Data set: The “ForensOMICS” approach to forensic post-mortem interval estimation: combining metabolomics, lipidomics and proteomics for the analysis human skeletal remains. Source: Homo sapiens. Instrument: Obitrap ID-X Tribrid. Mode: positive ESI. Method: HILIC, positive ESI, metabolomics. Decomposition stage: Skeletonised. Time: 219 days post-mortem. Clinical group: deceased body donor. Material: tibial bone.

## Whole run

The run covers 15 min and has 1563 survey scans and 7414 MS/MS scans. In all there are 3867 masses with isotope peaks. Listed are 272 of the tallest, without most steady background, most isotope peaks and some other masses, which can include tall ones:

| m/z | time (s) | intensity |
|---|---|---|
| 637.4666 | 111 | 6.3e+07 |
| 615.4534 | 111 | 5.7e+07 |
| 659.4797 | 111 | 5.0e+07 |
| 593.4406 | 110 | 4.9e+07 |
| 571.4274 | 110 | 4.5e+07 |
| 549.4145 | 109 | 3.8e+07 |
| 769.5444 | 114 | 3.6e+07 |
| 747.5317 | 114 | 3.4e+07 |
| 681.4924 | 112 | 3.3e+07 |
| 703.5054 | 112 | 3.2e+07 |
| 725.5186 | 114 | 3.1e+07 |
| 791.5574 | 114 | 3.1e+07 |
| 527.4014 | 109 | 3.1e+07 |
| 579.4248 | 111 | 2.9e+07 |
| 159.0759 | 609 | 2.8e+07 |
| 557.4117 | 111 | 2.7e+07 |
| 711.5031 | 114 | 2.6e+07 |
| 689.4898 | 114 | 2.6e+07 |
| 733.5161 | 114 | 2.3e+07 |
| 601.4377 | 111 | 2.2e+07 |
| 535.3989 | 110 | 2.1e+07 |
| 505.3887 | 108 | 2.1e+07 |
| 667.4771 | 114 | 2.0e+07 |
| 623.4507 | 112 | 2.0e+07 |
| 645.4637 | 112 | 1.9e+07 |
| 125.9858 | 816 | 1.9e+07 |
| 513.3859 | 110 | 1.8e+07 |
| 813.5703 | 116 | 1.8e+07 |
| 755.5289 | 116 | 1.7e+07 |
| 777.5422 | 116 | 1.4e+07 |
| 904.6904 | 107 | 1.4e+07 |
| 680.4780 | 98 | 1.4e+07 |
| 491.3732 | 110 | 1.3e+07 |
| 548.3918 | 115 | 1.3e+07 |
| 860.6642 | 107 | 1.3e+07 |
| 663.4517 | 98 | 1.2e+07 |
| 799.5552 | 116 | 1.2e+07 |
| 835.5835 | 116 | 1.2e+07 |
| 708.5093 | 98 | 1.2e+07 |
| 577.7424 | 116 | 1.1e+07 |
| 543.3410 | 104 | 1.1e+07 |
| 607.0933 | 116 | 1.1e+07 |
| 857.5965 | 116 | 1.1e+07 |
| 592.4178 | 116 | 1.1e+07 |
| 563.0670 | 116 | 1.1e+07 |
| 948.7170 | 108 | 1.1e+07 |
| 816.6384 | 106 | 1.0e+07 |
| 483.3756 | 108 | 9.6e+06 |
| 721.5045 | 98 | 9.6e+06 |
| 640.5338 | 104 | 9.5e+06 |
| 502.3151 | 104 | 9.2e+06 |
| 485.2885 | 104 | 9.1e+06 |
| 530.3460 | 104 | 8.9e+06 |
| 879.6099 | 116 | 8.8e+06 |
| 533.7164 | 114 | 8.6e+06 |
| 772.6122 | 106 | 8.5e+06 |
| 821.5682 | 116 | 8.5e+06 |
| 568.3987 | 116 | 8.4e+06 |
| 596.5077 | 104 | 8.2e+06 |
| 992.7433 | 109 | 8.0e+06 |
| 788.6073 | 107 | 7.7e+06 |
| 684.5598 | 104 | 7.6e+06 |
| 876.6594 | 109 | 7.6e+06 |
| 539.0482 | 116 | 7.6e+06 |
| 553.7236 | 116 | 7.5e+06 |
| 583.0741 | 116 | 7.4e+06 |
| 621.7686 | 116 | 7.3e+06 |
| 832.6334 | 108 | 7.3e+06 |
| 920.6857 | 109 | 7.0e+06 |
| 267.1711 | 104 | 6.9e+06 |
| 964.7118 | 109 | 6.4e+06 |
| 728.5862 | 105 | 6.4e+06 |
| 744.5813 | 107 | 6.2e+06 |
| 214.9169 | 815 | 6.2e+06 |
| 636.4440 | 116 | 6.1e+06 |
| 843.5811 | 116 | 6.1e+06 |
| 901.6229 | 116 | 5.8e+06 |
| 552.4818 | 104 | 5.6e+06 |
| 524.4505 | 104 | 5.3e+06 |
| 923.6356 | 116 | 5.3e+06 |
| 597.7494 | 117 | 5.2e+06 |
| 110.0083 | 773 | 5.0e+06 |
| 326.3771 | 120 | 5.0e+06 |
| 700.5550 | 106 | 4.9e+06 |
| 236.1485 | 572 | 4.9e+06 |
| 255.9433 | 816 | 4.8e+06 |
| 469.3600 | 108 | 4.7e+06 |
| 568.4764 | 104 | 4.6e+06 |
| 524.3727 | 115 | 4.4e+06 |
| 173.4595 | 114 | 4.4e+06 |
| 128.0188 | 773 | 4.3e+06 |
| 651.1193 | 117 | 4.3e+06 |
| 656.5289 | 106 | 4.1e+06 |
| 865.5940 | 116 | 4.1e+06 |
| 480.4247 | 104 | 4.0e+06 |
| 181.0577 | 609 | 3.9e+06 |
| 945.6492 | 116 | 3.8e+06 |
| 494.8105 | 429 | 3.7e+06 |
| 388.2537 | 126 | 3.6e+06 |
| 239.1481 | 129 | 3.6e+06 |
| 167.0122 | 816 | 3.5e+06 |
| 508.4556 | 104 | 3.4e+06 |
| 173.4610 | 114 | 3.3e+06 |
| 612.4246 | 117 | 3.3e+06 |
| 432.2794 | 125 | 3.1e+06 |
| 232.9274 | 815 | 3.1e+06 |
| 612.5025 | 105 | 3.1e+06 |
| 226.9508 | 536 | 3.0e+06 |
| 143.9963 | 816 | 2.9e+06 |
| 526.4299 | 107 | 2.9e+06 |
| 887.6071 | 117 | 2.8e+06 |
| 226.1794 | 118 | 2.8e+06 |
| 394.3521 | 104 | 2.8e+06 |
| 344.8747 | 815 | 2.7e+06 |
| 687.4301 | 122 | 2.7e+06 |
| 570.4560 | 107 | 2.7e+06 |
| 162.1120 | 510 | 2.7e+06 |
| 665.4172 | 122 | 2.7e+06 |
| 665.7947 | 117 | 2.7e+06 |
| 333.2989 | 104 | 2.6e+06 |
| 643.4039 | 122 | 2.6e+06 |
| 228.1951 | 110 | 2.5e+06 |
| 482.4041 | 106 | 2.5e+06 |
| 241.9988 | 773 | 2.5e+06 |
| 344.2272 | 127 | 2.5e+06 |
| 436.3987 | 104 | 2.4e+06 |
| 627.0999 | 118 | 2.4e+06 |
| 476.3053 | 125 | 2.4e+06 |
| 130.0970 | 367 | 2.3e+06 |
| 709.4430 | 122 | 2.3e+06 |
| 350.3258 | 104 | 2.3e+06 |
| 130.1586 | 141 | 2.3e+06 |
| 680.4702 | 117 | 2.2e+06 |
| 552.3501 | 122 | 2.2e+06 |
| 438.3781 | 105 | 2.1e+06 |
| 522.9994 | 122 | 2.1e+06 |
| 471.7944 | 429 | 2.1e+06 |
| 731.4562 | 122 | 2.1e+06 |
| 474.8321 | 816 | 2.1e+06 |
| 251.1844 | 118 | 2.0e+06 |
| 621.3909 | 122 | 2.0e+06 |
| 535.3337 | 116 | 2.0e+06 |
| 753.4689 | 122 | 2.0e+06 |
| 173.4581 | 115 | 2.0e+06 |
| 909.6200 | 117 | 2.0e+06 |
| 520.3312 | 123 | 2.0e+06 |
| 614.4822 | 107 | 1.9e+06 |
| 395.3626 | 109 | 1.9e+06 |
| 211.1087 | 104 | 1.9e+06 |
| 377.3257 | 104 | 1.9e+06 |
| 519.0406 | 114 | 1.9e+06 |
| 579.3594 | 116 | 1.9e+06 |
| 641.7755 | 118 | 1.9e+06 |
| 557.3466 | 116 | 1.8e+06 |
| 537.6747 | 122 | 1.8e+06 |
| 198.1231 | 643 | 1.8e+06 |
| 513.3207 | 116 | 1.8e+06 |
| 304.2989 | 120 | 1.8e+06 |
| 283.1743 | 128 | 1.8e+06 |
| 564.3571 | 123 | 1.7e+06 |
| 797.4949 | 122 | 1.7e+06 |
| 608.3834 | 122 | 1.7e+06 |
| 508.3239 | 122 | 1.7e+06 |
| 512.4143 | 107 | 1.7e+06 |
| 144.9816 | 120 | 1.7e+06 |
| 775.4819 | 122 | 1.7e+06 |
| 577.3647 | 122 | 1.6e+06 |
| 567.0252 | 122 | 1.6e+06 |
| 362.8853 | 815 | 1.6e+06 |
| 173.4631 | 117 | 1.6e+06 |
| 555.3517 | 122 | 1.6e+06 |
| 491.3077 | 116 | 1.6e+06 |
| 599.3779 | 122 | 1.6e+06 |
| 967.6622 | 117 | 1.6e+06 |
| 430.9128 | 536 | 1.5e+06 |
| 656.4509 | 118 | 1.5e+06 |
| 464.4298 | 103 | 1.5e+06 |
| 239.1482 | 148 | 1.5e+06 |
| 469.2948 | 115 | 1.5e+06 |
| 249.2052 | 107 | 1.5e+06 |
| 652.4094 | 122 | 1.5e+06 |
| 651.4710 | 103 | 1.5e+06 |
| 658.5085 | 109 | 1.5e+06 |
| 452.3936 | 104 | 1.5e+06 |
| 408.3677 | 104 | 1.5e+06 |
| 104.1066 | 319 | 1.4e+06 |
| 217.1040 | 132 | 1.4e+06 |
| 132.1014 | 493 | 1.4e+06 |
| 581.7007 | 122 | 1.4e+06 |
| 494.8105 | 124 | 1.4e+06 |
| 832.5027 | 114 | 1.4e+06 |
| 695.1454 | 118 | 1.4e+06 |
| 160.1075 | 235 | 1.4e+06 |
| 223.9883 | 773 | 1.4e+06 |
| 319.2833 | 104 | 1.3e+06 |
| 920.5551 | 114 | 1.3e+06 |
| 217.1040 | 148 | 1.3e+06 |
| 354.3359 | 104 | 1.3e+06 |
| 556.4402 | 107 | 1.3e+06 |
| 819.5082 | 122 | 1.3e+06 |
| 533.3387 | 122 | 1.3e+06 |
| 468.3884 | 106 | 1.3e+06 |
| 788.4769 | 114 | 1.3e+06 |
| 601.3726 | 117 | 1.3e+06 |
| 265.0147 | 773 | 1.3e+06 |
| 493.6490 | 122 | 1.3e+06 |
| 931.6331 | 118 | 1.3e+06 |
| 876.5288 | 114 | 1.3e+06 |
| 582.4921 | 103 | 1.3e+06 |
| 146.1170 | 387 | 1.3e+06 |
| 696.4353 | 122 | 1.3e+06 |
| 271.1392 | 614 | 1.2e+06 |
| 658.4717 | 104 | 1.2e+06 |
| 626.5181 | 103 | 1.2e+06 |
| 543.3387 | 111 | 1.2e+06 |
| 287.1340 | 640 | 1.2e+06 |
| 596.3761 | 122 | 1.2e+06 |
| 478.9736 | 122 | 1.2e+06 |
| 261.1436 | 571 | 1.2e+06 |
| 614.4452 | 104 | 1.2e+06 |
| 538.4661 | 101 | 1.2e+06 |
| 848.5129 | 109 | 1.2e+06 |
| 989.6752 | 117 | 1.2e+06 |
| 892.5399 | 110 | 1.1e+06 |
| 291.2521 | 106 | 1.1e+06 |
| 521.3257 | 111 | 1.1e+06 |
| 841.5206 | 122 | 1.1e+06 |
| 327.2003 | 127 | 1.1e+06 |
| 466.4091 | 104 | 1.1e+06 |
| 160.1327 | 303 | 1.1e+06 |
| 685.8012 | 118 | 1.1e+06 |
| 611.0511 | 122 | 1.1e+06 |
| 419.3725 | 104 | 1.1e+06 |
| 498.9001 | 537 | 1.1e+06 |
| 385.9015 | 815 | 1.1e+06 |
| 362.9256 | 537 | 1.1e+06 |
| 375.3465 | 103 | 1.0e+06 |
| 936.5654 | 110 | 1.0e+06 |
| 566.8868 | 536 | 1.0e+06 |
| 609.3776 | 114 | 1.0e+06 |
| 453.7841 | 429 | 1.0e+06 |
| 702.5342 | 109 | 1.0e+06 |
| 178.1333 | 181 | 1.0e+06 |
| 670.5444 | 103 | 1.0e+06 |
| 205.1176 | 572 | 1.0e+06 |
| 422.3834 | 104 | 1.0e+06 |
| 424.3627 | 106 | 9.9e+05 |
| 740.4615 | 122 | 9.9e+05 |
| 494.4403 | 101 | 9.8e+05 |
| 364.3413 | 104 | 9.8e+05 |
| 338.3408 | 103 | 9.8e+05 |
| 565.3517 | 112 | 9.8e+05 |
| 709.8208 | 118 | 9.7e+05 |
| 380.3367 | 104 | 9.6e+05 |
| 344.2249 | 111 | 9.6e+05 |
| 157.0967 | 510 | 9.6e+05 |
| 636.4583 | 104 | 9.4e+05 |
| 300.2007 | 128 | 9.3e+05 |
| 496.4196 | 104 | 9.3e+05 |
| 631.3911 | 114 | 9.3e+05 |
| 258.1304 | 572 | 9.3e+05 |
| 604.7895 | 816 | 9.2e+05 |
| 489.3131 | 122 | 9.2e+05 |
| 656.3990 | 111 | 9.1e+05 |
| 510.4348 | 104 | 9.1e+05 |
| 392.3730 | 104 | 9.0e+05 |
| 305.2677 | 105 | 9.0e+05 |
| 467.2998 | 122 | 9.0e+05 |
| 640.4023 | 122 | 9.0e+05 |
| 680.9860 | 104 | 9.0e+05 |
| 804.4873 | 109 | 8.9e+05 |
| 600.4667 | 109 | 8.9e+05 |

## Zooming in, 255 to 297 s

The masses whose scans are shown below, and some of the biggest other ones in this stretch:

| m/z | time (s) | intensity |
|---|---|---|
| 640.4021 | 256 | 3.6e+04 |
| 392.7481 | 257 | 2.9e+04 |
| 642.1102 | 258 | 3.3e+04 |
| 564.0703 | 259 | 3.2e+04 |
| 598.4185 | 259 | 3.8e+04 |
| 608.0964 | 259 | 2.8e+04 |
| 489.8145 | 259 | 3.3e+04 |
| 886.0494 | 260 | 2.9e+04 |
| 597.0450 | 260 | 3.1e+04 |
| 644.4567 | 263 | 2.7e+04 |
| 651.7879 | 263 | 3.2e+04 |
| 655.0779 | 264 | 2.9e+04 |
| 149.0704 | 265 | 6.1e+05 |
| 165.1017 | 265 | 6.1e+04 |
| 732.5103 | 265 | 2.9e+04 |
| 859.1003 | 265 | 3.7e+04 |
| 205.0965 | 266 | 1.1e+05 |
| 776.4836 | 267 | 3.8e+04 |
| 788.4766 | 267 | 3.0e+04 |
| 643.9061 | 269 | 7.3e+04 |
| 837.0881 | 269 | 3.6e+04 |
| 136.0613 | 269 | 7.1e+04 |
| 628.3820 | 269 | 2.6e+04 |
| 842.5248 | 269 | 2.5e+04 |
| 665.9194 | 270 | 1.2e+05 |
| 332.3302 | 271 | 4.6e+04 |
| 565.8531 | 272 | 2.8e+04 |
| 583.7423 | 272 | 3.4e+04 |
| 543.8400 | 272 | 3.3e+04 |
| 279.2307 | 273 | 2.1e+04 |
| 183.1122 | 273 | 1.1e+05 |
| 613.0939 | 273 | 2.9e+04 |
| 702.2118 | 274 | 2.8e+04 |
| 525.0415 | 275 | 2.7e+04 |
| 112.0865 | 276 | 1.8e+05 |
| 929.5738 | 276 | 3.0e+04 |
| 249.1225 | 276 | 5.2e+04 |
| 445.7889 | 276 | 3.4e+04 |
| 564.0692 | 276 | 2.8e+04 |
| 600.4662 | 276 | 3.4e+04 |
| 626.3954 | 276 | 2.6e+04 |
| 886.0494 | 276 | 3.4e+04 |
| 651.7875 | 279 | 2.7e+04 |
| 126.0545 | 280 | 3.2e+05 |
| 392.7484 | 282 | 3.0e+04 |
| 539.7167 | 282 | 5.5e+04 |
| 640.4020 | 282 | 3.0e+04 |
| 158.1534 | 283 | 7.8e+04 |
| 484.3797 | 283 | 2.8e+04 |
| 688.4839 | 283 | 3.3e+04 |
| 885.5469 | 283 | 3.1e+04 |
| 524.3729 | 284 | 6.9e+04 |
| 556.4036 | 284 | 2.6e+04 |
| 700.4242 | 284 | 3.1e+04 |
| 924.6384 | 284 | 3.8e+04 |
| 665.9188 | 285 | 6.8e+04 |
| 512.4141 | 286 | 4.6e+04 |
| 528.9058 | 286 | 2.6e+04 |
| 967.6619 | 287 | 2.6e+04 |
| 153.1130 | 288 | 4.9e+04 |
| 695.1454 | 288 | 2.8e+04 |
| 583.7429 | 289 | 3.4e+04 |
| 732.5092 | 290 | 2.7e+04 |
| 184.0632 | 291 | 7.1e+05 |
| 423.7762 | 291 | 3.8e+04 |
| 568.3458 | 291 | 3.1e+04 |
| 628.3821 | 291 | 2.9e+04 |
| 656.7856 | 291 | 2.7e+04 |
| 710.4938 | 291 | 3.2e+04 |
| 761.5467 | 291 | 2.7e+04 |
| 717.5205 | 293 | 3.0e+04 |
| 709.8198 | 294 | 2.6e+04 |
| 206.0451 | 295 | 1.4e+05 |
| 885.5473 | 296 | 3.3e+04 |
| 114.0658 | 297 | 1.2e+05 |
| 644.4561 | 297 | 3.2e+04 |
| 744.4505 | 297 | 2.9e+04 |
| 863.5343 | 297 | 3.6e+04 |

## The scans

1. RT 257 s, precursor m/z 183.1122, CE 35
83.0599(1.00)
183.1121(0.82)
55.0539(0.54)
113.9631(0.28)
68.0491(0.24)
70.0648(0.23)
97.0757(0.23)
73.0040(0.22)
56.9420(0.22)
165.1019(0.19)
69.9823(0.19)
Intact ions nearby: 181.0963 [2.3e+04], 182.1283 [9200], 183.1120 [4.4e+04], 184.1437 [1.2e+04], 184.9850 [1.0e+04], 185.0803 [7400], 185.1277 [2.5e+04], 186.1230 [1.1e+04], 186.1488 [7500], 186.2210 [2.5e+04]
Ion formula probably C9H15N2O2+.
Peaks: 183.1121 = C9H15N2O2+ (precursor); 165.1019 = C9H13N2O+ loss of H2O; 97.0757 = C5H9N2+ loss of C4H6O2; 83.0599 = C4H7N2+ loss of C5H8O2; 70.0648 = C4H8N+ loss of C5H7NO2; 68.0491 = C4H6N+ loss of C5H9NO2; 55.0539 = C4H7+ loss of C5H8N2O2

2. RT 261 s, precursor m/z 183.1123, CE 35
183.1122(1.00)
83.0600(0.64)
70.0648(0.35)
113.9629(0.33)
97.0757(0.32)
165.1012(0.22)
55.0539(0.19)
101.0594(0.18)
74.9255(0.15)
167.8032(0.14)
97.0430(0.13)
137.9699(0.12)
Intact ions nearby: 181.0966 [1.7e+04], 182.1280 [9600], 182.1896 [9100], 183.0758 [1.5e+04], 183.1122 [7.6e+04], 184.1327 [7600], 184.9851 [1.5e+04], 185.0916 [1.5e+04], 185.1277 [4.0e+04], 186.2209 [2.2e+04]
Ion formula probably C9H15N2O2+.
Peaks: 183.1122 = C9H15N2O2+ (precursor); 165.1012 = C9H13N2O+ loss of H2O; 101.0594 = C5H9O2+ loss of C4H6N2; 97.0757 = C5H9N2+ loss of C4H6O2; 83.0600 = C4H7N2+ loss of C5H8O2; 70.0648 = C4H8N+ loss of C5H7NO2; 55.0539 = C4H7+ loss of C5H8N2O2

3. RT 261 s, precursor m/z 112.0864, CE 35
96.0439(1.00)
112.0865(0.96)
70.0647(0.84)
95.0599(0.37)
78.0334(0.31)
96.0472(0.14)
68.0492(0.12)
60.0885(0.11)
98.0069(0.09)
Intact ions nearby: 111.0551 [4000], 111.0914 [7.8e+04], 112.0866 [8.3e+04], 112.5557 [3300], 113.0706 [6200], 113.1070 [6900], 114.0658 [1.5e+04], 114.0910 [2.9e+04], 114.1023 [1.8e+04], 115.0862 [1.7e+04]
Likely formula C5H9N3 ([M+H]+, ion C5H10N3+).

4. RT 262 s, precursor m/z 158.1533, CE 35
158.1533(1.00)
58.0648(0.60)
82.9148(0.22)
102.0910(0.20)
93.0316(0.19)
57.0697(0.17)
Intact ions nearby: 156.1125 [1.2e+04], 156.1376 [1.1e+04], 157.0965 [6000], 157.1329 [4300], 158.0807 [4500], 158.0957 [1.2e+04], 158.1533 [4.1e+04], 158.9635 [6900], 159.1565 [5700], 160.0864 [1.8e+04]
Likely formula C9H19NO ([M+H]+, ion C9H20NO+).
Peaks: 158.1533 = C9H20NO+ (precursor); 102.0910 = C5H12NO+ loss of C4H8; 58.0648 = C3H8N+ loss of C6H12O; 57.0697 = C4H9+ loss of C5H11NO
Candidates for C9H19NO [M+H]+, with the chance of each: 2,2,6,6-Tetramethyl-4-piperidinol, CC1(C)CC(O)CC(C)(C)N1: 0.28; other: 0.72

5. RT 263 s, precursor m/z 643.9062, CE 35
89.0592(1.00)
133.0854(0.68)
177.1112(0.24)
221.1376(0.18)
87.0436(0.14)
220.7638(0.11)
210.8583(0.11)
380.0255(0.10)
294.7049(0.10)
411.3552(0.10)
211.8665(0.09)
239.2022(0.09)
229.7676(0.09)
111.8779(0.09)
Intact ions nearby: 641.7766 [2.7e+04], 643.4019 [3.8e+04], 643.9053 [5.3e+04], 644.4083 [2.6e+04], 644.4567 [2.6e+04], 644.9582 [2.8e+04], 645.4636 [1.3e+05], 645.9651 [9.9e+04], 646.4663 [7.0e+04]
Not annotated. The spectrum may be mixed.

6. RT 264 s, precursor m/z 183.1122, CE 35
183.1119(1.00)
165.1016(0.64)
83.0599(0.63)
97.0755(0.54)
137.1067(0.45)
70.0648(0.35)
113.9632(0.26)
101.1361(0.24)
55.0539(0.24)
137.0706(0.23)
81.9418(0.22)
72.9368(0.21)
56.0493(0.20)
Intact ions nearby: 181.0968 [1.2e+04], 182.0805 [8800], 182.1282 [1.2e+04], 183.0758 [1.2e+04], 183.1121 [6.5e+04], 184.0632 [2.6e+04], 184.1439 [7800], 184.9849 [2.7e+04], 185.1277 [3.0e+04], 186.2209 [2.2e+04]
Ion formula probably C9H15N2O2+.
Peaks: 183.1119 = C9H15N2O2+ (precursor); 165.1016 = C9H13N2O+ loss of H2O; 137.1067 = C8H13N2+ loss of CH2O2; 137.0706 = C7H9N2O+ loss of C2H6O; 97.0755 = C5H9N2+ loss of C4H6O2; 83.0599 = C4H7N2+ loss of C5H8O2; 70.0648 = C4H8N+ loss of C5H7NO2; 56.0493 = C3H6N+ loss of C6H9NO2; 55.0539 = C4H7+ loss of C5H8N2O2

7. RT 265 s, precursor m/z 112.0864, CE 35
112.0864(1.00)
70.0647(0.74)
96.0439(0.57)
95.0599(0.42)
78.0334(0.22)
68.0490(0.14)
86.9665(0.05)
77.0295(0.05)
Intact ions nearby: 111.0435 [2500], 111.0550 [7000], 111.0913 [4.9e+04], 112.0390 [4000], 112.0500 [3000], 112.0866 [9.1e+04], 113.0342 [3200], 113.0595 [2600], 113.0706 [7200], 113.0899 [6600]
Likely formula C5H9N3 ([M+H]+, ion C5H10N3+).
Peaks: 112.0864 = C5H10N3+ (precursor); 95.0599 = C5H7N2+ loss of NH3; 70.0647 = C4H8N+ loss of CH2N2; 68.0490 = C4H6N+ loss of CH4N2
Candidates for C5H9N3 [M+H]+, with the chance of each: 2,5-dihydropyrrole-1-carboximidamide, N=C(N)N1CC=CC1: 0.29; 5-imino-3,4-dihydro-2H-pyridin-6-amine, N=C1CCCN=C1N: 0.06; other: 0.65

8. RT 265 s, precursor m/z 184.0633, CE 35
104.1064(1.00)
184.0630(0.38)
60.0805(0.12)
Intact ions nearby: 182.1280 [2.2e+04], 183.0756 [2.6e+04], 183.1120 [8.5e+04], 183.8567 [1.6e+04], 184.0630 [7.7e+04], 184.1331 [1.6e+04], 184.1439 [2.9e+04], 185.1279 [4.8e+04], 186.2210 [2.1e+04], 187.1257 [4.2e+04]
[M+H]+ of C5H13NO4S, probably choline sulfate, C[N+](C)(C)CCOS(=O)(=O)[O-].
Peaks: 184.0630 = C5H14NO4S+ (precursor); 104.1064 = C5H14NO+ choline; 60.0805 = C3H10N+ protonated trimethylamine
Candidates for C5H13NO4S [M+H]+, with the chance of each: choline sulfate, C[N+](C)(C)CCOS(=O)(=O)[O-]: 0.82; other: 0.18

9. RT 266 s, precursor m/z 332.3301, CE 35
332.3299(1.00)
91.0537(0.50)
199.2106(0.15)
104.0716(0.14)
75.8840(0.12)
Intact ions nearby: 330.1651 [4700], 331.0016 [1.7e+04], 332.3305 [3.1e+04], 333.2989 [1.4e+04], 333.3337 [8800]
Composition C23H42N+; not identified further.
Peaks: 332.3299 = C23H42N+ (precursor); 91.0537 = C7H7+

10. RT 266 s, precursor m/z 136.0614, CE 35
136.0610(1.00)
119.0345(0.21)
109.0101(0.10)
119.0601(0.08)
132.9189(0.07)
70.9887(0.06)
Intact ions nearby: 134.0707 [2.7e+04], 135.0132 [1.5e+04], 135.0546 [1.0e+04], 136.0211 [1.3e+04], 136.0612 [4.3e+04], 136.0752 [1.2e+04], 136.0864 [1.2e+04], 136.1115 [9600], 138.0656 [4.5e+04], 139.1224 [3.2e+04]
Composition C5H6N5+; not identified further. The spectrum may be mixed.

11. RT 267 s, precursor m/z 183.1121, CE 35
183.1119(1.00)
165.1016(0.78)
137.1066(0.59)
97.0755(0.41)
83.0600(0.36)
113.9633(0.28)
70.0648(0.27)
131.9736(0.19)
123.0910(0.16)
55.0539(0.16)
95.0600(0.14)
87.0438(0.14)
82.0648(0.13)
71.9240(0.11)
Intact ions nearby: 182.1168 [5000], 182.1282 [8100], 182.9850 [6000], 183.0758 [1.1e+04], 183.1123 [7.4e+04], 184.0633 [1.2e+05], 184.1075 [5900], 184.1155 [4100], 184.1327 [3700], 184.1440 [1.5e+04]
Likely formula C9H14N2O2 ([M+H]+, ion C9H15N2O2+).
Peaks: 183.1119 = C9H15N2O2+ (precursor); 165.1016 = C9H13N2O+ loss of H2O; 137.1066 = C8H13N2+ loss of CH2O2; 123.0910 = C7H11N2+ loss of C2H4O2; 97.0755 = C5H9N2+ loss of C4H6O2; 95.0600 = C5H7N2+ loss of C4H8O2; 87.0438 = C4H7O2+ loss of C5H8N2; 83.0600 = C4H7N2+ loss of C5H8O2; 82.0648 = C5H8N+ loss of C4H7NO2; 70.0648 = C4H8N+ loss of C5H7NO2; 55.0539 = C4H7+ loss of C5H8N2O2

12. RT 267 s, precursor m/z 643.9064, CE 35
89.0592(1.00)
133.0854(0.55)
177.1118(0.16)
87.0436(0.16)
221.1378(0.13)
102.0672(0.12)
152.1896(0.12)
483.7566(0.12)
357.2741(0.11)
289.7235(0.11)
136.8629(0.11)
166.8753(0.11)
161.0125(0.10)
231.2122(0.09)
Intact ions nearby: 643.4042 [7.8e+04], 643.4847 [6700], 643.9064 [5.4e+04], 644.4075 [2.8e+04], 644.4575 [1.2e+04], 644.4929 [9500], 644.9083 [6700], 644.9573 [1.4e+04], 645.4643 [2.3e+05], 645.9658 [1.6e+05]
Not annotated. The spectrum may be mixed.

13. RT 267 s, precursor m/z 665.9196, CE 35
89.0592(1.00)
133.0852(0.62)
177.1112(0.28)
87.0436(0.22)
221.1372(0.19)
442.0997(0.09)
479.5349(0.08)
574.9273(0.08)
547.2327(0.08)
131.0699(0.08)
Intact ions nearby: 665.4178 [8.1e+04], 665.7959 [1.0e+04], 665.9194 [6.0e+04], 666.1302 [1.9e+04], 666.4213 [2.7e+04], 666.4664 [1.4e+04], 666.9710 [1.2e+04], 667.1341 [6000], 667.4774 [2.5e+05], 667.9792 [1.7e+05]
Unknown. The spectrum may be mixed.

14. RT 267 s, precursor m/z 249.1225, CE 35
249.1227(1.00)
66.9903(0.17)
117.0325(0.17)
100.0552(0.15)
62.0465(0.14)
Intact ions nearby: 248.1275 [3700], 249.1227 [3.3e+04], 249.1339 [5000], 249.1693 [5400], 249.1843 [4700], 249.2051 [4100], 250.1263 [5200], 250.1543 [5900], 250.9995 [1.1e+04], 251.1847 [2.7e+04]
Ion formula probably C13H17N2O3+. This scan alone may not settle the call.

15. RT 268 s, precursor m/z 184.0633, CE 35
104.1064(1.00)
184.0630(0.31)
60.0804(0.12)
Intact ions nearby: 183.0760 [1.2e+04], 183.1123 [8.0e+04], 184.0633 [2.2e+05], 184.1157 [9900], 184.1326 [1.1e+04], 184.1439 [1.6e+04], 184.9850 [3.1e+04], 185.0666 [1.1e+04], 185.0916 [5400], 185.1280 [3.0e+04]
Composition C5H14NO4S+; not identified further.
Peaks: 184.0630 = C5H14NO4S+ (precursor); 104.1064 = C5H14NO+ loss of SO3; 60.0804 = C3H10N+ loss of C2H4O4S

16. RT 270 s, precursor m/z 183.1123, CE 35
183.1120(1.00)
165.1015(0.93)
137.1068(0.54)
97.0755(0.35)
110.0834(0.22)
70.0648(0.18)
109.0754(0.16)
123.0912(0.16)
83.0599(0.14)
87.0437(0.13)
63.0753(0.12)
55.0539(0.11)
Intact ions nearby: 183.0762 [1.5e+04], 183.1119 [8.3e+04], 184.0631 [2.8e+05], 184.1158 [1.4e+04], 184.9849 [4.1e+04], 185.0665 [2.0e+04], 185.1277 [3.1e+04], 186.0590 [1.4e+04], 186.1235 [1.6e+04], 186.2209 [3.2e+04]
Likely formula C9H14N2O2 ([M+H]+, ion C9H15N2O2+).
Peaks: 183.1120 = C9H15N2O2+ (precursor); 165.1015 = C9H13N2O+ loss of H2O; 137.1068 = C8H13N2+ loss of CH2O2; 123.0912 = C7H11N2+ loss of C2H4O2; 109.0754 = C6H9N2+ loss of C3H6O2; 97.0755 = C5H9N2+ loss of C4H6O2; 87.0437 = C4H7O2+ loss of C5H8N2; 83.0599 = C4H7N2+ loss of C5H8O2; 70.0648 = C4H8N+ loss of C5H7NO2; 55.0539 = C4H7+ loss of C5H8N2O2

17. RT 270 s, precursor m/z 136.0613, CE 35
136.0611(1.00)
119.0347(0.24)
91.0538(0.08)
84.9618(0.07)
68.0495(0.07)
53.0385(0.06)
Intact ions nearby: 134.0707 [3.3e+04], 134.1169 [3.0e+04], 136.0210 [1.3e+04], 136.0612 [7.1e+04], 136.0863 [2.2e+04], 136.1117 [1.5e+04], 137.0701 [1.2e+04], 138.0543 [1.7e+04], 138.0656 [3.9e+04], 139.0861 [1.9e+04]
Composition C5H6N5+; not identified further.
Peaks: 136.0611 = C5H6N5+ (precursor); 119.0347 = C5H3N4+ loss of NH3

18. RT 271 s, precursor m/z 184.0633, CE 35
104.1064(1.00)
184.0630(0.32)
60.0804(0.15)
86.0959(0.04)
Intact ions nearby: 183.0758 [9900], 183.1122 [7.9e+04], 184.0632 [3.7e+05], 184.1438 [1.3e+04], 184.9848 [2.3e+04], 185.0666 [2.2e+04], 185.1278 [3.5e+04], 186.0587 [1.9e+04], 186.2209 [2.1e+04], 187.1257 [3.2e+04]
Composition C5H14NO4S+; not identified further. Likely class: Organic sulfuric acids and derivatives.
Peaks: 184.0630 = C5H14NO4S+ (precursor); 104.1064 = C5H14NO+ loss of SO3; 60.0804 = C3H10N+ loss of C2H4O4S

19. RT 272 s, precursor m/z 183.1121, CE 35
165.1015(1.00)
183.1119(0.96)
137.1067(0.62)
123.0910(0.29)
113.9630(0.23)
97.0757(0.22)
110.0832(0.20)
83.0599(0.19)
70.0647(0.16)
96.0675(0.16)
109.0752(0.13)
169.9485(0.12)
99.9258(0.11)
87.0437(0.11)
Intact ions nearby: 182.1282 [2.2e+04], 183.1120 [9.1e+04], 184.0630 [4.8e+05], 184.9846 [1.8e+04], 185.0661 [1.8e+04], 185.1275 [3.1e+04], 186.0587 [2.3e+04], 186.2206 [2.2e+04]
Likely formula C9H14N2O2 ([M+H]+, ion C9H15N2O2+).
Peaks: 183.1119 = C9H15N2O2+ (precursor); 165.1015 = C9H13N2O+ loss of H2O; 137.1067 = C8H13N2+ loss of CH2O2; 123.0910 = C7H11N2+ loss of C2H4O2; 109.0752 = C6H9N2+ loss of C3H6O2; 97.0757 = C5H9N2+ loss of C4H6O2; 87.0437 = C4H7O2+ loss of C5H8N2; 83.0599 = C4H7N2+ loss of C5H8O2; 70.0647 = C4H8N+ loss of C5H7NO2

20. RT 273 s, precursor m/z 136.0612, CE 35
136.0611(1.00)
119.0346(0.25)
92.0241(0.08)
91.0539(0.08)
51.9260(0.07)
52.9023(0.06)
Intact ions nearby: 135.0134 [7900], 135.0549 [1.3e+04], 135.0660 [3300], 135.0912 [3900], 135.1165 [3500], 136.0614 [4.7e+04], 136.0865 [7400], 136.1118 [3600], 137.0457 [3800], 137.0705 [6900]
Composition C5H6N5+; not identified further.
Peaks: 136.0611 = C5H6N5+ (precursor); 119.0346 = C5H3N4+ loss of NH3; 92.0241 = C4H2N3+ loss of CH4N2

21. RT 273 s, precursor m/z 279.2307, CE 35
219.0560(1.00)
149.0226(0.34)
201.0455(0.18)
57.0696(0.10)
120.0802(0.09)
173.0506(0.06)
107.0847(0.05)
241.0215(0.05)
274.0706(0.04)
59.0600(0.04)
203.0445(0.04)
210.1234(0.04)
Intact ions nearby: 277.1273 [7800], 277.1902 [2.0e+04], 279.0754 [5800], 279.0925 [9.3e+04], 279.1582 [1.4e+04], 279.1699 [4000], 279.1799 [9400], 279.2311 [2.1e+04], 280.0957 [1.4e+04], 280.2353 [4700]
Composition C18H31O2+; not identified further. Another ion of the same compound would help confirm this. Some main peaks are unassigned, so the spectrum may be mixed. The spectrum may be mixed.

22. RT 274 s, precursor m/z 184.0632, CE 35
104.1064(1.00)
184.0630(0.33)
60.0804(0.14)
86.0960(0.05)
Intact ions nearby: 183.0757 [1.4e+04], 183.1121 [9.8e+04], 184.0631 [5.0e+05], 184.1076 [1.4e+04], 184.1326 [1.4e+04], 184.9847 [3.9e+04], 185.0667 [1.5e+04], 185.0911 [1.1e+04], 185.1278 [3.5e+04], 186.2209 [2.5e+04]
Composition C5H14NO4S+; not identified further.
Peaks: 184.0630 = C5H14NO4S+ (precursor); 104.1064 = C5H14NO+ loss of SO3; 86.0960 = C5H12N+ loss of H2O4S; 60.0804 = C3H10N+ loss of C2H4O4S

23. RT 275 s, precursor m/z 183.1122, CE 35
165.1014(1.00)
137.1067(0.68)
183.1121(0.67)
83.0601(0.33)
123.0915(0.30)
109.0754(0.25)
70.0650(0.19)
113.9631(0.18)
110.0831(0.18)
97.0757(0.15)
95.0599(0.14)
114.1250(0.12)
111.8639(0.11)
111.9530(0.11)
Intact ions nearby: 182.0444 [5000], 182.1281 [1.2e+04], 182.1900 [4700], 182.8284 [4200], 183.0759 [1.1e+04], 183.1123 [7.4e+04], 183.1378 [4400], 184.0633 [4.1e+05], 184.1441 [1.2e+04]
Likely formula C9H14N2O2 ([M+H]+, ion C9H15N2O2+).
Peaks: 183.1121 = C9H15N2O2+ (precursor); 165.1014 = C9H13N2O+ loss of H2O; 137.1067 = C8H13N2+ loss of CH2O2; 123.0915 = C7H11N2+ loss of C2H4O2; 109.0754 = C6H9N2+ loss of C3H6O2; 97.0757 = C5H9N2+ loss of C4H6O2; 95.0599 = C5H7N2+ loss of C4H8O2; 83.0601 = C4H7N2+ loss of C5H8O2; 70.0650 = C4H8N+ loss of C5H7NO2

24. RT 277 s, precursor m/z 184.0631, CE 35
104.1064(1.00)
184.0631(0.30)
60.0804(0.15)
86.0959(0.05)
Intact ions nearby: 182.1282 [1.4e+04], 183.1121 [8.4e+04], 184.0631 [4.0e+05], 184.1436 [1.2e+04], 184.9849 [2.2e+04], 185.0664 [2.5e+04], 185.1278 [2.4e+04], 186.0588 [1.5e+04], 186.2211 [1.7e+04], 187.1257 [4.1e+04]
Composition C5H14NO4S+; not identified further.
Peaks: 184.0631 = C5H14NO4S+ (precursor); 104.1064 = C5H14NO+ loss of SO3; 86.0959 = C5H12N+ loss of H2O4S; 60.0804 = C3H10N+ loss of C2H4O4S

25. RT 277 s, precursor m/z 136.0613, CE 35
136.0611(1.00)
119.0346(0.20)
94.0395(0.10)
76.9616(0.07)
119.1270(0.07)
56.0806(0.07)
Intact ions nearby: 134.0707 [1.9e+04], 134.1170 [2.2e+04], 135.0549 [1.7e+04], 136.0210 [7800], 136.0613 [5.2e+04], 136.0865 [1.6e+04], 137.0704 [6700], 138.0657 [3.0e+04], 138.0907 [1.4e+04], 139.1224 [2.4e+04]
Composition C5H6N5+; not identified further. Likely class: Imidazopyrimidines.
Peaks: 136.0611 = C5H6N5+ (precursor); 119.0346 = C5H3N4+ loss of NH3; 94.0395 = C4H4N3+ loss of CH2N2

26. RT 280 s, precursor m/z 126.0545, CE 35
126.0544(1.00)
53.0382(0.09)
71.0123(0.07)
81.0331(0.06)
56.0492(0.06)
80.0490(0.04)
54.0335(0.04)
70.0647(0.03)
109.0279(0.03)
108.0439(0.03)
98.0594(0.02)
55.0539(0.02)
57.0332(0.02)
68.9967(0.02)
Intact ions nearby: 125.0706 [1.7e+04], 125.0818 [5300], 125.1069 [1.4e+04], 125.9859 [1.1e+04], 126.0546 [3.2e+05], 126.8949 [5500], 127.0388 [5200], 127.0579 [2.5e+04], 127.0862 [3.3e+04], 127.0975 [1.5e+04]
Likely formula C6H7NO2 ([M+H]+, ion C6H8NO2+).
Peaks: 126.0544 = C6H8NO2+ (precursor); 109.0279 = C6H5O2+ loss of NH3; 108.0439 = C6H6NO+ loss of H2O; 98.0594 = C5H8NO+ loss of CO; 81.0331 = C5H5O+ loss of CH3NO; 80.0490 = C5H6N+ loss of CH2O2; 71.0123 = C3H3O2+ loss of C3H5N; 70.0647 = C4H8N+ loss of C2O2; 68.9967 = C3HO2+ loss of C3H7N; 57.0332 = C3H5O+ loss of C3H3NO; 56.0492 = C3H6N+ loss of C3H2O2; 55.0539 = C4H7+ loss of C2HNO2; 54.0335 = C3H4N+ loss of C3H4O2; 53.0382 = C4H5+ loss of C2H3NO2
Candidates for C6H7NO2 [M+H]+, with the chance of each: 2-methyl-4H-1,4-oxazepin-5-one, CC1=CNC(=O)C=CO1: 0.06; Cc1occc(=O)c1N (in silico): 0.04; Cc1c(N)occc1=O (in silico): 0.03; other: 0.87

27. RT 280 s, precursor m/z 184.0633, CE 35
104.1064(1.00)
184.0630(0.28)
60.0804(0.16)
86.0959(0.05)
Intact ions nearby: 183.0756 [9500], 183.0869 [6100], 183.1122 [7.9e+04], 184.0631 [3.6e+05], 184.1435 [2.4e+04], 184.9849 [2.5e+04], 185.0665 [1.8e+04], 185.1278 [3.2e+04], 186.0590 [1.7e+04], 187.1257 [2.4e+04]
Composition C5H14NO4S+; not identified further. Likely class: Organic sulfuric acids and derivatives.
Peaks: 184.0630 = C5H14NO4S+ (precursor); 104.1064 = C5H14NO+ loss of SO3; 86.0959 = C5H12N+ loss of H2O4S; 60.0804 = C3H10N+ loss of C2H4O4S

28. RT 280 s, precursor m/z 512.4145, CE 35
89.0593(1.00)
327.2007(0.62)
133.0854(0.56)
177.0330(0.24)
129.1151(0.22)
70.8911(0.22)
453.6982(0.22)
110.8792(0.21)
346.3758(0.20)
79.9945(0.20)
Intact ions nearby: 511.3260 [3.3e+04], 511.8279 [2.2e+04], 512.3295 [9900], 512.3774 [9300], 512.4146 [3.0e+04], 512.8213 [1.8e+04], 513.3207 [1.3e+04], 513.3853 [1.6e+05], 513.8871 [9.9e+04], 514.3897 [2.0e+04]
Composition C26H58NO8+; not identified further. The spectrum may be mixed.

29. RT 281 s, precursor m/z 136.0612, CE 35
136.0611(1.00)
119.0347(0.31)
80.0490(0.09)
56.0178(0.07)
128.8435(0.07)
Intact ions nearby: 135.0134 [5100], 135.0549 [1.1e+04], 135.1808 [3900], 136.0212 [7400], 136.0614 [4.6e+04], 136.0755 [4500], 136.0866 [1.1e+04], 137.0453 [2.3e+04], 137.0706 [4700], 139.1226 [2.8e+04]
Composition C5H6N5+; not identified further.
Peaks: 136.0611 = C5H6N5+ (precursor); 119.0347 = C5H3N4+ loss of NH3

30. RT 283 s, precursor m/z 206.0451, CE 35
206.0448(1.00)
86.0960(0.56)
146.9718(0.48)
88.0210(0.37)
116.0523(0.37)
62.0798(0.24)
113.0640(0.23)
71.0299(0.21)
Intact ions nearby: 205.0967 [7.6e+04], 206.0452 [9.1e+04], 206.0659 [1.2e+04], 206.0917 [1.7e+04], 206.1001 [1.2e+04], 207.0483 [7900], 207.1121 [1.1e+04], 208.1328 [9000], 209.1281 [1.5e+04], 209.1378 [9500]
This mass peaks at the same time as that of scan 8, and together they fit one molecule, C5H13NO4S, as [M+H]+ there and [M+Na]+ here. [M+Na]+ of C5H13NO4S, probably choline sulfate, C[N+](C)(C)CCOS(=O)(=O)[O-].
Peaks: 206.0448 = C5H13NNaO4S+ (precursor); 146.9718 = C2H4NaO4S+ loss of C3H9N; 88.0210 = C3H6NS+; 86.0960 = C5H12N+ loss of HNaO4S
Candidates for C5H13NO4S [M+Na]+, with the chance of each: choline sulfate, C[N+](C)(C)CCOS(=O)(=O)[O-]: 0.77; other: 0.23

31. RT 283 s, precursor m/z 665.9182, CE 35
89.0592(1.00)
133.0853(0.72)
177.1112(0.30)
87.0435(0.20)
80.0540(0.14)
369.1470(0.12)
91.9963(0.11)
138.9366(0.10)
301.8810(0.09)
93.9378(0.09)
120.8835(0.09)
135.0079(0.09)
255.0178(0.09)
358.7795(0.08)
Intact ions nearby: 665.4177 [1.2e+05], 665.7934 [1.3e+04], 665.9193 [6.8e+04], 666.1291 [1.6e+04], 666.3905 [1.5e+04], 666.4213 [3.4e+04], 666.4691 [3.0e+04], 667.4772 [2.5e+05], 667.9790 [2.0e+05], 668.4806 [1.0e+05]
No confident match or formula. The spectrum may be mixed.

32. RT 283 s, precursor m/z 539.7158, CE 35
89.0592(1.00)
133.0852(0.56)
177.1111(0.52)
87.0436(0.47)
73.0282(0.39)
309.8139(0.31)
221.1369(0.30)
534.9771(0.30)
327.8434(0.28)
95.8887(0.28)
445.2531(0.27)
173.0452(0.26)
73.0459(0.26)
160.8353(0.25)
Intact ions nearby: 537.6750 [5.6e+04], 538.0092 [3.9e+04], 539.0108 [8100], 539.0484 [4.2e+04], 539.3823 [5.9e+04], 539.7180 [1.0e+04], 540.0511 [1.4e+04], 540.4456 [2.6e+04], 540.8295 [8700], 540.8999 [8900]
Not annotated. The spectrum may be mixed.

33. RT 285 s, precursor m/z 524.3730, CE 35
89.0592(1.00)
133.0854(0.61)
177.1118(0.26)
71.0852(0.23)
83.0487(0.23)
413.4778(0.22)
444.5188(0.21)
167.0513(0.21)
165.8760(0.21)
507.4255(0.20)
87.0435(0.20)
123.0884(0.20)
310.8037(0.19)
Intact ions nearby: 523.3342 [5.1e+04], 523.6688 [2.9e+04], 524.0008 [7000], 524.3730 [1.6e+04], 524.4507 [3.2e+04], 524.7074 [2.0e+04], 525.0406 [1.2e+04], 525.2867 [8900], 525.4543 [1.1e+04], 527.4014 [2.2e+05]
Unknown. The spectrum may be mixed.

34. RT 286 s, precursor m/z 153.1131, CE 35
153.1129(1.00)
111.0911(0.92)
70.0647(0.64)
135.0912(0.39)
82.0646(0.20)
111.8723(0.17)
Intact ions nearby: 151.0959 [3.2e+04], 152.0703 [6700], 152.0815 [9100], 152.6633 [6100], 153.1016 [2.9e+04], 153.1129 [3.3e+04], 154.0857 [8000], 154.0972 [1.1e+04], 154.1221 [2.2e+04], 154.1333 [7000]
Likely formula C7H12N4 ([M+H]+, ion C7H13N4+). The spectrum may be mixed.
Peaks: 153.1129 = C7H13N4+ (precursor); 111.0911 = C6H11N2+ loss of CH2N2; 82.0646 = C5H8N+ loss of C2H5N3; 70.0647 = C4H8N+ loss of C3H5N3
Candidates for C7H12N4 [M+H]+, with the chance of each: (4-methylpiperazin-1-yl)methylidenecyanamide, CN1CCN(C=NC#N)CC1: 0.28; (4-ethenylpiperazin-1-yl)cyanamide, C=CN1CCN(NC#N)CC1: 0.04; other: 0.68

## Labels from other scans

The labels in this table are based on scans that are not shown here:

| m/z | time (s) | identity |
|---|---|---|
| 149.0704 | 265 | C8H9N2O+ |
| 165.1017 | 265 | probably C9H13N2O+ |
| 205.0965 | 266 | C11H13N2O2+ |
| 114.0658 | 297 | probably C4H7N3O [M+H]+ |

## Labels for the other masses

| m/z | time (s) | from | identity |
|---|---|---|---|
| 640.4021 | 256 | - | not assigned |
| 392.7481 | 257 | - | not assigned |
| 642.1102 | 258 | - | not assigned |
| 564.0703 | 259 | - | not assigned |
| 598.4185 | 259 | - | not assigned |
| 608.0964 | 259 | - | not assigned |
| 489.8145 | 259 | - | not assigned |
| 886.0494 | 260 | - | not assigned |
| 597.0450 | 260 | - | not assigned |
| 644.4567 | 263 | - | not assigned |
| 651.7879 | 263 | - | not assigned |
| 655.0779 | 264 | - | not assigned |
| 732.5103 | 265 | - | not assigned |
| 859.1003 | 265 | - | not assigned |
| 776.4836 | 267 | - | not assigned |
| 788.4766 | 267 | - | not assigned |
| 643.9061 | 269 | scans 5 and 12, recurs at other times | not assigned (perhaps background, or a peak's tail) |
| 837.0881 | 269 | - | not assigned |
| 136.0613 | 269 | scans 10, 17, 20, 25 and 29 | probably C5H6N5+ (the spectrum may be mixed) |
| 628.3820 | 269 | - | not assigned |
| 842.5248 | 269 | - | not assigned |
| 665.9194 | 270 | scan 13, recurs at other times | not assigned (perhaps background, or a peak's tail) |
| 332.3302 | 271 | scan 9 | C23H42N+ |
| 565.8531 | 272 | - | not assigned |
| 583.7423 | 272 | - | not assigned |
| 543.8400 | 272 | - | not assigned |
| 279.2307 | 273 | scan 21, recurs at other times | probably C18H31O2+ (the spectrum may be mixed) (perhaps background, or a peak's tail) |
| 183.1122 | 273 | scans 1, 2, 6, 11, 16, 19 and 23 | probably C9H14N2O2 [M+H]+ |
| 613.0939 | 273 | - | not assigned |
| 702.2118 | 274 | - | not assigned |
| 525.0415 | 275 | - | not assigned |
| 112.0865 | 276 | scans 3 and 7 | probably C5H9N3 [M+H]+ |
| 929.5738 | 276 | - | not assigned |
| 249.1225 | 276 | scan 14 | tentatively C13H17N2O3+ |
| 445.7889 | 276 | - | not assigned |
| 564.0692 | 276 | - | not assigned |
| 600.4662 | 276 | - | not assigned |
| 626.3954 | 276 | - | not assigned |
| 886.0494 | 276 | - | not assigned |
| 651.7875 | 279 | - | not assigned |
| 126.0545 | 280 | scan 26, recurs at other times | probably C6H7NO2 [M+H]+ (perhaps background, or a peak's tail) |
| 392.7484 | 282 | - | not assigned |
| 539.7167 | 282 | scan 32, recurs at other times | not assigned (perhaps background, or a peak's tail) |
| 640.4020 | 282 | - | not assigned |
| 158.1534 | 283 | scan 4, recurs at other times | probably C9H19NO [M+H]+ (perhaps background, or a peak's tail) |
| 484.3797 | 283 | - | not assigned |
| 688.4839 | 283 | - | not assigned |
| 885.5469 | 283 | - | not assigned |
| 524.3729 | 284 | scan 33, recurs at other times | not assigned (perhaps background, or a peak's tail) |
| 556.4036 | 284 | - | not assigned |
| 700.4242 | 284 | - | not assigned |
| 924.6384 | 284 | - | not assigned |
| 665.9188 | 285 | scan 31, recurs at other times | not assigned (perhaps background, or a peak's tail) |
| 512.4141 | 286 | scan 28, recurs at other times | probably C26H58NO8+ (the spectrum may be mixed) (perhaps background, or a peak's tail) |
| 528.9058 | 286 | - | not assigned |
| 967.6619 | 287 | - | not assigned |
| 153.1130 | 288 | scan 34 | probably C7H12N4 [M+H]+ (the spectrum may be mixed) |
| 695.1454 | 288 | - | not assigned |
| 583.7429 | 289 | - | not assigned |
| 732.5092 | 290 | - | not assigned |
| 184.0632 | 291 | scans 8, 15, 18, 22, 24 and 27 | likely choline sulfate, C5H13NO4S [M+H]+ |
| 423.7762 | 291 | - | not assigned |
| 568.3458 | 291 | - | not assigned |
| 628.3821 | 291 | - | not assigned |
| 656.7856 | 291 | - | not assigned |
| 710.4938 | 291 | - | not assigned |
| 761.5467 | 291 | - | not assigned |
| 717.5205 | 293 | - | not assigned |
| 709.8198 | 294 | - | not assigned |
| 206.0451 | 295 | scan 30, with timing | probably [M+Na]+ of the molecule that gives 184.0632 (likely choline sulfate) |
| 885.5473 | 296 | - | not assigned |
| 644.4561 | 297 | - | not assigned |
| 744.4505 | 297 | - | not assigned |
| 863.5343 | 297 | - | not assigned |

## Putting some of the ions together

- At 291 s, 2 masses probably come from one molecule, likely choline sulfate (C5H13NO4S): 184.0632 [M+H]+ and 206.0451 [M+Na]+.